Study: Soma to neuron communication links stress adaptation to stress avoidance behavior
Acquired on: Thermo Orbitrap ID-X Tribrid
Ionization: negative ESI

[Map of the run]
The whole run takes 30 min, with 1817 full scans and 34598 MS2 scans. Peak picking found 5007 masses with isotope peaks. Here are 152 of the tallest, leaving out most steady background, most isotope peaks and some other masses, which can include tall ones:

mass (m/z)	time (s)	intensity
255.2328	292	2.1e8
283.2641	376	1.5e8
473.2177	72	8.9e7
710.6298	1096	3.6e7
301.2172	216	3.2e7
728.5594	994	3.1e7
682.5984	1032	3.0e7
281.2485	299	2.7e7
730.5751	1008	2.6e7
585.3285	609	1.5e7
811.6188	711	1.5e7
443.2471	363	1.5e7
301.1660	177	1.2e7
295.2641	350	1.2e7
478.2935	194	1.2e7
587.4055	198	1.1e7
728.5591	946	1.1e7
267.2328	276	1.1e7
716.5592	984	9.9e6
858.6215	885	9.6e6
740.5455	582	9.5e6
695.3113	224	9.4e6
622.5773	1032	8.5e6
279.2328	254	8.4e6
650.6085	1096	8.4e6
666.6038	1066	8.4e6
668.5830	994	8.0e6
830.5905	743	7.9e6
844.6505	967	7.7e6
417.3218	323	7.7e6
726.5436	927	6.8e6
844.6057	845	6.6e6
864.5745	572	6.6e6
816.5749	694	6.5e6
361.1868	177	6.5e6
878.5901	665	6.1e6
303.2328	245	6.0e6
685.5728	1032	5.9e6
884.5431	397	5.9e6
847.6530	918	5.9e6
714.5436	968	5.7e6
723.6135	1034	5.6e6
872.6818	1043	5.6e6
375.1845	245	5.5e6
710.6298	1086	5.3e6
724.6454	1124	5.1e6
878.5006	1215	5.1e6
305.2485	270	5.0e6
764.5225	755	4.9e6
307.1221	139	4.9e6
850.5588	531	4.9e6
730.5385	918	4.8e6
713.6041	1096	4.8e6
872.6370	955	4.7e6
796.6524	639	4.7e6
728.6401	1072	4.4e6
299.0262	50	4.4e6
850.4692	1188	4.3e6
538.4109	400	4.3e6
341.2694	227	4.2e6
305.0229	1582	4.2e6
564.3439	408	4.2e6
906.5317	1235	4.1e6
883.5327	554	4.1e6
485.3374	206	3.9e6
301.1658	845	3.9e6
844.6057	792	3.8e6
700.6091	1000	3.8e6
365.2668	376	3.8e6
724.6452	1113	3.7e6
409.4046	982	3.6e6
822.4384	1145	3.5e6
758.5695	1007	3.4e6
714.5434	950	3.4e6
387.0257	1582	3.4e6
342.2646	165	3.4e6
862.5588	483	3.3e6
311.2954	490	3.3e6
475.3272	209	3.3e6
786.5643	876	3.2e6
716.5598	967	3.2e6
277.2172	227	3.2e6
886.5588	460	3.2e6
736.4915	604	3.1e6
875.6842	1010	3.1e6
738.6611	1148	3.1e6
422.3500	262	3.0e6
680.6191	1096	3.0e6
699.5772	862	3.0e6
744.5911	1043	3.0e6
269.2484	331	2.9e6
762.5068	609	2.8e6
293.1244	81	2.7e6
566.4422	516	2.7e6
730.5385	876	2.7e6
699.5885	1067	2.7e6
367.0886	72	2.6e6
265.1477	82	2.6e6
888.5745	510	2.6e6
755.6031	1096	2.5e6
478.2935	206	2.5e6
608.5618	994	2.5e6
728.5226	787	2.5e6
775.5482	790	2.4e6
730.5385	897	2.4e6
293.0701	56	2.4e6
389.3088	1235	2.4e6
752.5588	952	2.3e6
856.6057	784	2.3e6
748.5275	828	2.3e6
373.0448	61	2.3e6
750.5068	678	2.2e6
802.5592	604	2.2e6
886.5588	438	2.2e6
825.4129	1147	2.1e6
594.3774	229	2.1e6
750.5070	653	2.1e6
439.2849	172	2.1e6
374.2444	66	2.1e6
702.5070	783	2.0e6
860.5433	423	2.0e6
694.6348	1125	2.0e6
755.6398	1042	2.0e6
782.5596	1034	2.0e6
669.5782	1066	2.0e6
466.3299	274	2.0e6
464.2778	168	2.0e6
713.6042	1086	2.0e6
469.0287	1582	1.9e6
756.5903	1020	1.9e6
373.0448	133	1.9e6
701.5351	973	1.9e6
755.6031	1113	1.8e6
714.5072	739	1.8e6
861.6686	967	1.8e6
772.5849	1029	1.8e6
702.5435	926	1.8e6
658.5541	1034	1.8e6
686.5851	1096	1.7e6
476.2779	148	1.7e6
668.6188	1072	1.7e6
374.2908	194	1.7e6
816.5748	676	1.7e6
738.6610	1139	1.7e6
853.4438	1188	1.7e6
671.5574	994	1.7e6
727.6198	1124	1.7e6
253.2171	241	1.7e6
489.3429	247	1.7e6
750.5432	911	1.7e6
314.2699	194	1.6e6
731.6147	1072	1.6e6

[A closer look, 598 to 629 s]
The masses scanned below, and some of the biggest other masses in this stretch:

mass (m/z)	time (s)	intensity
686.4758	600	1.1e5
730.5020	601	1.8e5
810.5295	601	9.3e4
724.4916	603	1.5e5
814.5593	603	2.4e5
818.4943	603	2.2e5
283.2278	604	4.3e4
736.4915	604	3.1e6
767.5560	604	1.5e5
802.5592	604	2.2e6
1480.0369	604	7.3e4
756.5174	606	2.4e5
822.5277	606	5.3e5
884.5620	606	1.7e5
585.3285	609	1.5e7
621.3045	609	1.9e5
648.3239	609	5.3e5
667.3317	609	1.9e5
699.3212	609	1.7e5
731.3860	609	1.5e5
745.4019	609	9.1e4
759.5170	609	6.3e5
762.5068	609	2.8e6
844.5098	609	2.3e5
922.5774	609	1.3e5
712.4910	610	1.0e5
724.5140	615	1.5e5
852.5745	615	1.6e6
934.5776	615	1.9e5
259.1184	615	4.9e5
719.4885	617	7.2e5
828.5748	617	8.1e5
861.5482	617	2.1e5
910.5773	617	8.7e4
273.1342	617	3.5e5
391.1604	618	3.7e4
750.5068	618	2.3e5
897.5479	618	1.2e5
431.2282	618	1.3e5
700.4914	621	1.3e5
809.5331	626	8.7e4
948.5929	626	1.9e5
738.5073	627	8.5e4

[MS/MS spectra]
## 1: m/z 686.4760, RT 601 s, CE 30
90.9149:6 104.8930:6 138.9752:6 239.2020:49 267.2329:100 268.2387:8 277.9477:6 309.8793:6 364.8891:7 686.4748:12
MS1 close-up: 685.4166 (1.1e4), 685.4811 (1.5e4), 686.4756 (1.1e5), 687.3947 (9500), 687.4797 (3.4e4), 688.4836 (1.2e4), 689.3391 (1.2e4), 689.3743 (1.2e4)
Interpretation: Ion C37H69NO8P-, likely [M-H]- of C37H70NO8P; structure open. (p = 0.96). Class: Glycerophospholipids.
Fragment ions: 686.4748: C37H69NO8P- (precursor); 267.2329: C17H31O2-; 239.2020: C15H27O2-

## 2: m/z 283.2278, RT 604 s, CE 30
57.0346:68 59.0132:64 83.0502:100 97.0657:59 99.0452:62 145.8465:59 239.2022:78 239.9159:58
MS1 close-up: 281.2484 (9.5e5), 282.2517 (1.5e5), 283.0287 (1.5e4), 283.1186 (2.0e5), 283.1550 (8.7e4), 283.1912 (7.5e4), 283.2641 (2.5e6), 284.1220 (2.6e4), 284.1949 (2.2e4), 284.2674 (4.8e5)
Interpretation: Composition C17H31O3-; not identified further. (p = 0.95).
Fragment ions: 239.2022: C15H27O2- (C2H4O lost); 99.0452: C5H7O2-; 97.0657: C6H9O-; 83.0502: C5H7O-; 59.0132: C2H3O2-; 57.0346: C3H5O-

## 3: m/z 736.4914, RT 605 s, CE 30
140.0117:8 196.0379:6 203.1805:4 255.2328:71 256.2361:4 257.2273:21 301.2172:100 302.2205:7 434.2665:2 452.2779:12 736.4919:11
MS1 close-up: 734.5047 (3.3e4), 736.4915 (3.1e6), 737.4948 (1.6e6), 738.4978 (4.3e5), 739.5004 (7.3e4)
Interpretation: phosphatidylethanolamine; PE 16:0_20:5; C41H72NO8P; [M-H]-.
Fragment ions: 736.4919: C41H71NO8P- (precursor); 452.2779: C21H43NO7P-; 301.2172: C20H29O2-; 257.2273: C19H29-; 255.2328: C16H31O2-; 196.0379: C5H11NO5P-; 140.0117: C2H7NO4P-

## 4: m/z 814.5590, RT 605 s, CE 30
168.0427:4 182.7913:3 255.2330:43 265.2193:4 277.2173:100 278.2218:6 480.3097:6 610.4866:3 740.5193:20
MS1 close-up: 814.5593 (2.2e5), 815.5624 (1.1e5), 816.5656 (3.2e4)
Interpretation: Fragments are those of a phosphatidylcholine. Mass fits PC 16:0_18:3, C42H78NO8P, as [M+CH3COO]-.
Fragment ions: 480.3097: C23H47NO7P-; 277.2173: C18H29O2-; 255.2330: C16H31O2-

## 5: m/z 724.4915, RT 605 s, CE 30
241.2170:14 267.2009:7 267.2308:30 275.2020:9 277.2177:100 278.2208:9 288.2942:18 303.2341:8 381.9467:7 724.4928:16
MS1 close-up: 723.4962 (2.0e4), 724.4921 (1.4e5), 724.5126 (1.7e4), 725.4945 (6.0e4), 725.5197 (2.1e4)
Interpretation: Ion C40H71NO8P-, likely [M-H]- of C40H72NO8P; structure open. (p = 0.97).
Fragment ions: 724.4928: C40H71NO8P- (precursor); 277.2177: C18H29O2-; 275.2020: C18H27O2-; 241.2170: C15H29O2-

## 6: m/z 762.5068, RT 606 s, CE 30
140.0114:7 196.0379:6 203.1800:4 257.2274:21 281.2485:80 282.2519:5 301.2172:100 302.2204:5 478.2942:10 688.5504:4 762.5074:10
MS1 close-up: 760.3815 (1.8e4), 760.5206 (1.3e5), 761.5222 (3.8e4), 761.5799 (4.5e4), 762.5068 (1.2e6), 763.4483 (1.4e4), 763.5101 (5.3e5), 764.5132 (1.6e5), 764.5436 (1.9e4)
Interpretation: The fragments point to phosphatidylethanolamine: PE 18:1_20:5, C43H74NO8P, [M-H]-.
Fragment ions: 762.5074: C43H73NO8P- (precursor); 478.2942: C23H45NO7P-; 301.2172: C20H29O2-; 281.2485: C18H33O2-; 257.2274: C19H29-; 203.1800: C15H23-; 196.0379: C5H11NO5P-; 140.0114: C2H7NO4P-

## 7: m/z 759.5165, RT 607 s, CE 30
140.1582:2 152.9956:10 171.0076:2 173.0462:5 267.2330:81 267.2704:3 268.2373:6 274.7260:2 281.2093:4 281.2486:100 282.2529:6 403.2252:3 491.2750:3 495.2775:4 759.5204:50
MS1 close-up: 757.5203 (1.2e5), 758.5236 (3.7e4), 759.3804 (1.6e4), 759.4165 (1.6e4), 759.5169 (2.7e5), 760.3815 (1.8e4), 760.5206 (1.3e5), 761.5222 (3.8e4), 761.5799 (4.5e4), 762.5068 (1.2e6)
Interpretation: [M-H]- of PG 17:1_18:1, C41H77O10P (rule-based lipid annotation).
Fragment ions: 759.5204: C41H76O10P- (precursor); 281.2486: C18H33O2-; 267.2330: C17H31O2-; 173.0462: C7H9O5-; 152.9956: C3H6O5P-

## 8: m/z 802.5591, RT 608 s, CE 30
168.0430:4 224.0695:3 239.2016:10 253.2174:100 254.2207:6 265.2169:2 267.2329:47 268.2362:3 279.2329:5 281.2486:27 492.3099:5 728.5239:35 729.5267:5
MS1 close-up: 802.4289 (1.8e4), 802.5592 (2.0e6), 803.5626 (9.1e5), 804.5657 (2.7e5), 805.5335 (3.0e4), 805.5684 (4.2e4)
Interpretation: [M+CH3COO]- of PC 16:1_17:1, C41H78NO8P (rule-based lipid annotation). Chain lengths come from the fragments; sn-positions and double-bond positions are open.
Fragment ions: 728.5239: C40H75NO8P- (C3H6O2 lost); 492.3099: C24H47NO7P-; 281.2486: C18H33O2-; 279.2329: C18H31O2-; 267.2329: C17H31O2-; 253.2174: C16H29O2-; 239.2016: C15H27O2-; 168.0430: C4H11NO4P-

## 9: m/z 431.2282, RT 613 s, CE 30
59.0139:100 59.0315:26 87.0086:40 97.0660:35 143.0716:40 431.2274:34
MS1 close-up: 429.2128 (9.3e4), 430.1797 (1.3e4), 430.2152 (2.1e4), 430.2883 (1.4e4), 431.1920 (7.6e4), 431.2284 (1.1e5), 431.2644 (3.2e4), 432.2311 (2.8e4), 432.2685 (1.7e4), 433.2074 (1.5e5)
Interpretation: Ion formula probably C21H35O9-. (p = 0.85).
Fragment ions: 431.2274: C21H35O9- (precursor); 143.0716: C7H11O3-; 97.0660: C6H9O-; 87.0086: C3H3O3-; 59.0139: C2H3O2-

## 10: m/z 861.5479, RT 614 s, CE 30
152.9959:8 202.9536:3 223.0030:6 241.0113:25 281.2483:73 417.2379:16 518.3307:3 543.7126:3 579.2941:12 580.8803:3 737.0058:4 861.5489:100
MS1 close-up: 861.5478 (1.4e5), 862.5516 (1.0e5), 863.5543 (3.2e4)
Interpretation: PI 18:1_18:1, C45H83O13P, [M-H]-; phosphatidylinositol by its class-specific fragments.
Fragment ions: 861.5489: C45H82O13P- (precursor); 579.2941: C27H48O11P-; 281.2483: C18H33O2-; 241.0113: C6H10O8P-; 152.9959: C3H6O5P-

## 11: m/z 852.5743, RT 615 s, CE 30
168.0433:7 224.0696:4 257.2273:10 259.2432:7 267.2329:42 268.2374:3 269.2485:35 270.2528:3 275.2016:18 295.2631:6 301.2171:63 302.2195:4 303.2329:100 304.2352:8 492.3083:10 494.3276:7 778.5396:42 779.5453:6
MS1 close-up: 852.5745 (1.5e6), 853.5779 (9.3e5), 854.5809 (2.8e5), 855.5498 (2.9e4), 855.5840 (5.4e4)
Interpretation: [M+CH3COO]- of PC 37:5, C45H80NO8P (rule-based lipid annotation).
Fragment ions: 778.5396: C44H77NO8P- (C3H6O2 lost); 492.3083: C24H47NO7P-; 303.2329: C20H31O2-; 301.2171: C20H29O2-; 275.2016: C18H27O2-; 269.2485: C17H33O2-; 267.2329: C17H31O2-; 259.2432: C19H31-; 257.2273: C19H29-; 224.0696: C7H15NO5P-; 168.0433: C4H11NO4P-

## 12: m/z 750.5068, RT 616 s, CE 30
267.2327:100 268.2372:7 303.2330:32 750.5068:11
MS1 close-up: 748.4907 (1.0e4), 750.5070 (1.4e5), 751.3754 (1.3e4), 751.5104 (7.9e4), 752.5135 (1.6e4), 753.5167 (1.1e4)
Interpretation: Ion C42H73NO8P-, likely [M-H]- of C42H74NO8P; structure open. (p = 1.00).
Fragment ions: 750.5068: C42H73NO8P- (precursor); 303.2330: C20H31O2-; 267.2327: C17H31O2-

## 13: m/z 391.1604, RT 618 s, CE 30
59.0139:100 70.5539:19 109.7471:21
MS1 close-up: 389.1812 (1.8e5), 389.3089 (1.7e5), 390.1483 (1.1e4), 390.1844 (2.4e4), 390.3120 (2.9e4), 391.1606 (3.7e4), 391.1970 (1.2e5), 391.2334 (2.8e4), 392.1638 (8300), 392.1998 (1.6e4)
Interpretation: Composition C17H27O10-; not identified further. This ion alone may not settle the call. (p = 0.97) The spectrum may be mixed.
Fragment ions: 59.0139: C2H3O2-

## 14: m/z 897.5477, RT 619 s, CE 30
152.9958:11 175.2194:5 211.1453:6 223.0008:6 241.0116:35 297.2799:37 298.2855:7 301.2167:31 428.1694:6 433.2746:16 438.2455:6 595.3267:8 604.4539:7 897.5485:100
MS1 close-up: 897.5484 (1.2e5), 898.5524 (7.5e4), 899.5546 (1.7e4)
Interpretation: Level 3: PI 19:0_20:5 | C48H83O13P | [M-H]-.
Fragment ions: 897.5485: C48H82O13P- (precursor); 595.3267: C28H52O11P-; 433.2746: C29H37O3-; 301.2167: C20H29O2-; 297.2799: C19H37O2-; 241.0116: C6H10O8P-; 223.0008: C6H8O7P-; 152.9958: C3H6O5P-

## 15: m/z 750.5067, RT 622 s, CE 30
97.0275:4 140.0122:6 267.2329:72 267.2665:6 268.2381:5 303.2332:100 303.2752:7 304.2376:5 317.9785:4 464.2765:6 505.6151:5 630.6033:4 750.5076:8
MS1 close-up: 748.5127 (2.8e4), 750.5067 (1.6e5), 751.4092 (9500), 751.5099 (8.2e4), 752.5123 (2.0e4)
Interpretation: Fragments are those of a phosphatidylethanolamine. Mass fits PE 17:1_20:4, C42H74NO8P, as [M-H]-.
Fragment ions: 750.5076: C42H73NO8P- (precursor); 303.2332: C20H31O2-; 267.2329: C17H31O2-; 140.0122: C2H7NO4P-

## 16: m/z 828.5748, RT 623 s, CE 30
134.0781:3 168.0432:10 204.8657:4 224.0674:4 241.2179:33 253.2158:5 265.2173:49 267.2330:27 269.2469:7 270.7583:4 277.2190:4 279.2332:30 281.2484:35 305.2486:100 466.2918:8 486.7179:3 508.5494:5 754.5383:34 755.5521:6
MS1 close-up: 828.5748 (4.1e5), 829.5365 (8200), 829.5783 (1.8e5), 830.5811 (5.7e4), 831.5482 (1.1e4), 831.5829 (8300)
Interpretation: Fragments are those of a phosphatidylcholine. Mass fits PC 35:3, C43H80NO8P, as [M+CH3COO]-. Sum composition; the individual chains are not resolved.
Fragment ions: 754.5383: C42H77NO8P- (C3H6O2 lost); 305.2486: C20H33O2-; 281.2484: C18H33O2-; 279.2332: C18H31O2-; 267.2330: C17H31O2-; 265.2173: C17H29O2-; 241.2179: C15H29O2-; 168.0432: C4H11NO4P-

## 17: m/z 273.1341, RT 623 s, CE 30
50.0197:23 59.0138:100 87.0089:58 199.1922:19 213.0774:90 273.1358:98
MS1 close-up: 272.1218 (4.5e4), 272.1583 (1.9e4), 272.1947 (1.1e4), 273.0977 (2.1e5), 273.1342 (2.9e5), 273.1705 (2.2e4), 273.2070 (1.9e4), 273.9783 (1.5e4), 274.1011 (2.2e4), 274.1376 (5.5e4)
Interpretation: Composition C13H21O6-; not identified further. (p = 0.90).
Fragment ions: 273.1358: C13H21O6- (precursor); 213.0774: C10H13O5- (C3H8O lost); 87.0089: C3H3O3-; 59.0138: C2H3O2-

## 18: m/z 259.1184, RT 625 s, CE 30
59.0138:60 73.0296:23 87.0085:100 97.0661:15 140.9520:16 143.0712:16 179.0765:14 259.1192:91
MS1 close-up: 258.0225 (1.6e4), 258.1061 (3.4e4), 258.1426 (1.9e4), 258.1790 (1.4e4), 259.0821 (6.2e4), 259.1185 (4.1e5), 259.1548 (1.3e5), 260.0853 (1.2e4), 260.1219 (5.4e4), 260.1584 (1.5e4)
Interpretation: Composition C12H19O6-; not identified further. (p = 0.99).
Fragment ions: 259.1192: C12H19O6- (precursor); 143.0712: C7H11O3-; 97.0661: C6H9O-; 87.0085: C3H3O3-; 73.0296: C3H5O2-; 59.0138: C2H3O2-

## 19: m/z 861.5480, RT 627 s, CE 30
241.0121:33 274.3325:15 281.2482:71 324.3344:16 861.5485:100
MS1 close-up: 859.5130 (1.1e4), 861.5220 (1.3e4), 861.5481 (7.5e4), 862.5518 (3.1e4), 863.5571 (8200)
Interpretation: Ion C45H82O13P-, likely [M-H]- of C45H83O13P; structure open. (p = 0.72).
Fragment ions: 861.5485: C45H82O13P- (precursor); 281.2482: C18H33O2-; 241.0121: C6H10O8P-

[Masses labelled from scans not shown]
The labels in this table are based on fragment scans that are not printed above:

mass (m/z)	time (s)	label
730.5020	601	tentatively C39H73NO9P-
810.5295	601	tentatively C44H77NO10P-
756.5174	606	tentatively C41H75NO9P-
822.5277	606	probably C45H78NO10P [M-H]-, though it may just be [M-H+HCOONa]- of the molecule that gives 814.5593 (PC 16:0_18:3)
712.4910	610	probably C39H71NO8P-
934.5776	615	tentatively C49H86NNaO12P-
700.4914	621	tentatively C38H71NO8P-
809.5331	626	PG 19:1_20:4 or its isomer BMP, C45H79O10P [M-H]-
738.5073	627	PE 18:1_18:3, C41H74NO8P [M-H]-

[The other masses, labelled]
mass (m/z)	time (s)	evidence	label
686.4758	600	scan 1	probably C37H70NO8P [M-H]-
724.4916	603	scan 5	probably C40H72NO8P [M-H]-
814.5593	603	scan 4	PC 16:0_18:3, C42H78NO8P [M+CH3COO]-
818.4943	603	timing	probably [M-H+CH3COONa]- of the molecule that gives 736.4915 (PE 16:0_20:5)
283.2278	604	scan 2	C17H31O3-
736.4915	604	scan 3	PE 16:0_20:5, C41H72NO8P [M-H]-
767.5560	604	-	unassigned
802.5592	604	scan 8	PC 16:1_17:1, C41H78NO8P [M+CH3COO]-
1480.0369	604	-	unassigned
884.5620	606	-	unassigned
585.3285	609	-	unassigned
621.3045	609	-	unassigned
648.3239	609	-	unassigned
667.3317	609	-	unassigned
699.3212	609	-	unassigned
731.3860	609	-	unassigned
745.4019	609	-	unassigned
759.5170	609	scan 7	PG 17:1_18:1 or its isomer BMP, C41H77O10P [M-H]-
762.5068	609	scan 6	PE 18:1_20:5, C43H74NO8P [M-H]-
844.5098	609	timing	probably [M-H+CH3COONa]- of the molecule that gives 762.5068 (PE 18:1_20:5)
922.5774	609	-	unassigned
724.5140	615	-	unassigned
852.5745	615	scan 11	PC 37:5, C45H80NO8P [M+CH3COO]-
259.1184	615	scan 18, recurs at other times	C12H19O6- (perhaps background, or a peak's tail)
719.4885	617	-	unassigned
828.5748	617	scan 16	PC 35:3, C43H80NO8P [M+CH3COO]-
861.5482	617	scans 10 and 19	PI 18:1_18:1, C45H83O13P [M-H]-
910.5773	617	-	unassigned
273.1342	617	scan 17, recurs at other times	C13H21O6- (perhaps background, or a peak's tail)
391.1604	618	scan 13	probably C17H27O10- (the spectrum may be mixed)
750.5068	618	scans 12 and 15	PE 17:1_20:4, C42H74NO8P [M-H]-
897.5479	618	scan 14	PI 19:0_20:5, C48H83O13P [M-H]-
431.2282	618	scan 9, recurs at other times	tentatively C21H35O9- (perhaps background, or a peak's tail)
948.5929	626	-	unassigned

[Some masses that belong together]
- At 604 s, 2 masses probably come from one molecule, PE 16:0_20:5 (C41H72NO8P): 736.4915 [M-H]- and 818.4943 [M-H+CH3COONa]-.
- At 609 s, 2 masses probably come from one molecule, PE 18:1_20:5 (C43H74NO8P): 762.5068 [M-H]- and 844.5098 [M-H+CH3COONa]-.